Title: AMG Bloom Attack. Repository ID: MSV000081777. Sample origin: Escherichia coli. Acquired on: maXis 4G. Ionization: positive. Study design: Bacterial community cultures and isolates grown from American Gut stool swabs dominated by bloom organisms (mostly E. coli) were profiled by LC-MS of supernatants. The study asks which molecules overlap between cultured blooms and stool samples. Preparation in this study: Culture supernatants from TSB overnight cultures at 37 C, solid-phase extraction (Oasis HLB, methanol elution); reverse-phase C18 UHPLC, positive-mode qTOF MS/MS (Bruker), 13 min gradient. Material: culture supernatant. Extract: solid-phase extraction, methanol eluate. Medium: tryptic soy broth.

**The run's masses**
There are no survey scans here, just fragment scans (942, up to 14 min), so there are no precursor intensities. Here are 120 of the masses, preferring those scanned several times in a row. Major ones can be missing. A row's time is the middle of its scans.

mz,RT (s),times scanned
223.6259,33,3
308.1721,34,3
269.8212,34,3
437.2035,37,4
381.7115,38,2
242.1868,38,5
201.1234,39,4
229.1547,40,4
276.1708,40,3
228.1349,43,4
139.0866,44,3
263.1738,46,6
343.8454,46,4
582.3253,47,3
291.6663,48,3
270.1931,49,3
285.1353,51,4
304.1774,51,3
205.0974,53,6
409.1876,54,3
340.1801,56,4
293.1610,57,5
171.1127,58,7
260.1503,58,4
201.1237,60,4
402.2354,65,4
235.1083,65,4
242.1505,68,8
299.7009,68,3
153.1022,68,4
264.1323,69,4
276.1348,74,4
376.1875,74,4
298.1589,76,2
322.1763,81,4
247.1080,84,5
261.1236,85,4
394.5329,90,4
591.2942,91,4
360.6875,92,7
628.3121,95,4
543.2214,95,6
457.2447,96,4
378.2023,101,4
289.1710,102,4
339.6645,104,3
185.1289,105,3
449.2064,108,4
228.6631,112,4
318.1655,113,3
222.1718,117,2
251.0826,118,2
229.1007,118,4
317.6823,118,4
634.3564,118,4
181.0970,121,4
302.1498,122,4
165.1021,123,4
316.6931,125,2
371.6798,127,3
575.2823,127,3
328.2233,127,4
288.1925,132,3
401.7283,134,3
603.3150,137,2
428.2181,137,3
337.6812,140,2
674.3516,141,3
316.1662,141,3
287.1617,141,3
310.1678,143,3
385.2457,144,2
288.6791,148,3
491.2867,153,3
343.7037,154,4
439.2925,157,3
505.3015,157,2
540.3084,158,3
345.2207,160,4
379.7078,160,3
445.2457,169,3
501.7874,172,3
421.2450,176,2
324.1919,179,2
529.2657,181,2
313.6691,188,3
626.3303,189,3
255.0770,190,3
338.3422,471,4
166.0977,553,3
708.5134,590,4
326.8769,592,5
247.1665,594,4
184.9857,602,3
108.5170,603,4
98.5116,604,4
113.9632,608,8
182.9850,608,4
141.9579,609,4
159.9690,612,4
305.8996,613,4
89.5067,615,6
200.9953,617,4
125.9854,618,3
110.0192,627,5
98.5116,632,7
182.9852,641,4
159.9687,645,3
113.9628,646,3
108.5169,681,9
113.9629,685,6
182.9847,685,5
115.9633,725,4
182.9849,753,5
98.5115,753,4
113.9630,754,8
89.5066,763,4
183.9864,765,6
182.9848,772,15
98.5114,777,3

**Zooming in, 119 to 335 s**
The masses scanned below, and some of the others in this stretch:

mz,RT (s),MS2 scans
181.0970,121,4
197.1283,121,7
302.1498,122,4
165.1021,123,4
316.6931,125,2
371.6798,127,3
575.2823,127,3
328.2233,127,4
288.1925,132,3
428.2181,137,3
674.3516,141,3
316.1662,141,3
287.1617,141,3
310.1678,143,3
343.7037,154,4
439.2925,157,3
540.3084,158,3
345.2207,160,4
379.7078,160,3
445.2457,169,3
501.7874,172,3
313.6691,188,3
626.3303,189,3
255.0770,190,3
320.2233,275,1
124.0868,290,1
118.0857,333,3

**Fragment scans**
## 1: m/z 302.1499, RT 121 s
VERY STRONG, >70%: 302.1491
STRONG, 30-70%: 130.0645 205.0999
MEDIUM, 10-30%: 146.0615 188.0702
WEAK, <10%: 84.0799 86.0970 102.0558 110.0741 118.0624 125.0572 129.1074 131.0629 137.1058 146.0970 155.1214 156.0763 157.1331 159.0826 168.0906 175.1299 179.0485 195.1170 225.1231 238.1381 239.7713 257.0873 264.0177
C16H20N3O3+; most likely C16H19N3O3 as [M+H]+. No structure assigned. This scan alone may not settle the call. Confidence 0.75.
Annotated peaks: 302.1491 = precursor; 225.1231 = C11H17N2O3+ (C5H3N lost); 195.1170 = C15H15+; 188.0702 = C11H10NO2+; 179.0485 = C13H7O+; 156.0763 = C6H10N3O2+; 146.0970 = C10H12N+; 137.1058 = C8H13N2+; 130.0645 = C9H8N+; 102.0558 = C4H8NO2+; 86.0970 = C5H12N+; 84.0799 = C5H10N+
Ranked candidates for C16H19N3O3 [M+H]+: prolyltryptophan, O=C(O)C(Cc1c[nH]c2ccccc12)NC(=O)C1CCCN1 (0.14); none of these (0.86)

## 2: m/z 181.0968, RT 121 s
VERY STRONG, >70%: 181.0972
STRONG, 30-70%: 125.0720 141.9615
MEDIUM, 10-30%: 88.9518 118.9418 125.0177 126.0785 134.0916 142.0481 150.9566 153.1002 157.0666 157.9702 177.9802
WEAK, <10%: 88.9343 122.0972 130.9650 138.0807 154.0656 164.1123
The ion is C9H13N2O2+. This scan alone may not settle the call.

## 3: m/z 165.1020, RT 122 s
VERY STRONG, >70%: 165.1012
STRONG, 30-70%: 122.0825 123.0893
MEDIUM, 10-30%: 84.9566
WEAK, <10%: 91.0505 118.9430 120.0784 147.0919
The ion is C9H13N2O+. This scan alone may not settle the call.

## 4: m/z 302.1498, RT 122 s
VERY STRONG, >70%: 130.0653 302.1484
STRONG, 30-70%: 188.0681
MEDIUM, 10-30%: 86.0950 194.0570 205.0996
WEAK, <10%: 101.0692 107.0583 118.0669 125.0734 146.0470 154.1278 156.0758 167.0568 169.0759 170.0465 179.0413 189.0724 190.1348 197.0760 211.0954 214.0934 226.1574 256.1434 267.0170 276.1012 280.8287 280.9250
Best ion formula, uncertain: C16H20N3O3+. Confidence 0.59. Class: Carboxylic acids and derivatives.
Annotated peaks: 302.1484 = precursor; 256.1434 = C15H18N3O+ (CH2O2 lost); 194.0570 = C8H8N3O3+; 169.0759 = C11H9N2+; 156.0758 = C6H10N3O2+; 130.0653 = C9H8N+; 101.0692 = C4H9N2O+; 86.0950 = C5H12N+
Ranked candidates for C16H19N3O3 [M+H]+: prolyltryptophan, O=C(O)C(Cc1c[nH]c2ccccc12)NC(=O)C1CCCN1 (0.20); C=CCNCC(=O)NC(Cc1c[nH]c2ccccc12)C(=O)O (in silico) (0.03); none of these (0.77)

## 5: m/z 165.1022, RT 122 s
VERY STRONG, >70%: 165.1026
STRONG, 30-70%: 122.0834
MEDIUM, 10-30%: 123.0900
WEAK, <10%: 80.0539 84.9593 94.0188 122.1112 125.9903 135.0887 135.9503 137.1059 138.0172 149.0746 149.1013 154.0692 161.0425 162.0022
C9H13N2O+; most likely C9H12N2O as [M+H]+. No structure assigned. This scan alone may not settle the call. Confidence 0.90.
Annotated peaks: 165.1026 = precursor; 137.1059 = C8H13N2+ (CO lost); 123.0900 = C7H11N2+ (C2H2O lost)

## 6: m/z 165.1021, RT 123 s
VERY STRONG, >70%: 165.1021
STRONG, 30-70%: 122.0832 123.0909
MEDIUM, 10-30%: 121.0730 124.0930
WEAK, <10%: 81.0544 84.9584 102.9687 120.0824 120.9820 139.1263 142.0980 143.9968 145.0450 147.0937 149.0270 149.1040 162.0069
C9H13N2O+; most likely C9H12N2O as [M+H]+. No structure assigned. Confidence 0.91. Class: Diazines. This scan alone may not settle the call.
Annotated peaks: 165.1021 = precursor; 123.0909 = C7H11N2+ (C2H2O lost)

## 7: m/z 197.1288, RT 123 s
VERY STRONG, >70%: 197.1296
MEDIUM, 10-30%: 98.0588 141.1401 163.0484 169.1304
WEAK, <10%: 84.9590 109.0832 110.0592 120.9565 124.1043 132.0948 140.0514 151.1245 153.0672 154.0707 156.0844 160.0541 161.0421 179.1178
Best ion formula, uncertain: C10H17N2O2+.

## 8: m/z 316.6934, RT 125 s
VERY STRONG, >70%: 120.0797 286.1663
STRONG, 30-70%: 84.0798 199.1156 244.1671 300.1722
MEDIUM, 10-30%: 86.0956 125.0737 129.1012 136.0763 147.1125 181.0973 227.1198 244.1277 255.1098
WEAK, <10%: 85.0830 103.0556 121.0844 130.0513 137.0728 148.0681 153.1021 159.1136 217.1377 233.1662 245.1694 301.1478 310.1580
Fragments with one fitting formula: 86.0956 C5H12N+, 84.0798 C5H10N+.

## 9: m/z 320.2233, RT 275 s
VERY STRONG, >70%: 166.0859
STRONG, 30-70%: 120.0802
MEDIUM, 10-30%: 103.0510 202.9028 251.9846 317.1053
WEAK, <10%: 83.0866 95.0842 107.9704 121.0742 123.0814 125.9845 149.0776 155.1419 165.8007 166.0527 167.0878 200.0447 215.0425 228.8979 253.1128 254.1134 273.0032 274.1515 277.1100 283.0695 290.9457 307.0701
[M+H]+ of C19H29NO3; a weak lead is Phe-C10:0, CCCCCCCCCC(=O)NC(Cc1ccccc1)C(=O)O or something close to it. Confidence 0.61. Class: Carboxylic acids and derivatives.
Annotated peaks: 166.0859 = C9H12NO2+; 155.1419 = C10H19O+; 123.0814 = C8H11O+; 120.0802 = C8H10N+; 95.0842 = C7H11+; 83.0866 = C6H11+
Ranked candidates for C19H29NO3 [M+H]+: Phe-C10:0, CCCCCCCCCC(=O)NC(Cc1ccccc1)C(=O)O (0.43); 2-(3,7-dimethyloctanoylamino)-3-phenylpropanoic acid, CC(C)CCCC(C)CC(=O)NC(Cc1ccccc1)C(=O)O (0.05); none of these (0.52)

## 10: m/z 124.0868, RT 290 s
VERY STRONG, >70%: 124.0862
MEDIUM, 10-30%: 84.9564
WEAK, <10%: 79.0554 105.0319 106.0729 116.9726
Best ion formula, uncertain: C6H10N3+. This scan alone may not settle the call.

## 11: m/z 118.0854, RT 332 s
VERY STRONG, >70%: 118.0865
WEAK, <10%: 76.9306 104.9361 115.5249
Best ion formula, uncertain: C5H12NO2+. This scan alone may not settle the call.

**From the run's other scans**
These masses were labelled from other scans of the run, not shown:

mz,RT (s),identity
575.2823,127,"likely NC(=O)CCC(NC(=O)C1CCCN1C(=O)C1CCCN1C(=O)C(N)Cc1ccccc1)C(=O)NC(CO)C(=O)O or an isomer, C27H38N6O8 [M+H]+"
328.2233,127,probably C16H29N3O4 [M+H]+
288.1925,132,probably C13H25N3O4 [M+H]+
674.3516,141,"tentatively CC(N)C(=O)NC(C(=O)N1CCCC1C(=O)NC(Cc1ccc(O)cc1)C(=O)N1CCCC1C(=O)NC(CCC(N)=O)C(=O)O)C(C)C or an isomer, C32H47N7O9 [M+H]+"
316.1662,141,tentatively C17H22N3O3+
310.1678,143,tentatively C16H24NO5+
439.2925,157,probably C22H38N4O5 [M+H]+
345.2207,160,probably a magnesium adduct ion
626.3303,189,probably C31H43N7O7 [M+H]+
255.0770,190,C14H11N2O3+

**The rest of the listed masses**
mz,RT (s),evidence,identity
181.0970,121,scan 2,probably C9H13N2O2+
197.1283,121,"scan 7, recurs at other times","tentatively C10H17N2O2+ (perhaps background, or a peak's tail)"
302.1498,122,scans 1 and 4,probably C16H19N3O3 [M+H]+
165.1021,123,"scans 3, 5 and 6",probably C9H12N2O [M+H]+
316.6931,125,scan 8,unassigned
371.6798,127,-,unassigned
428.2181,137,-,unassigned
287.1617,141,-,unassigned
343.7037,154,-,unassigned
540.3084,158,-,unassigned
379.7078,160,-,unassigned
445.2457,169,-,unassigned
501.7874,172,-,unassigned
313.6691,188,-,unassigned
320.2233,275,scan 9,"tentatively Phe-C10:0 or an isomer, C19H29NO3 [M+H]+"
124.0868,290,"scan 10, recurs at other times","tentatively C6H10N3+ (perhaps background, or a peak's tail)"
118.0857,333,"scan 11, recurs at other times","tentatively C5H12NO2+ (perhaps background, or a peak's tail)"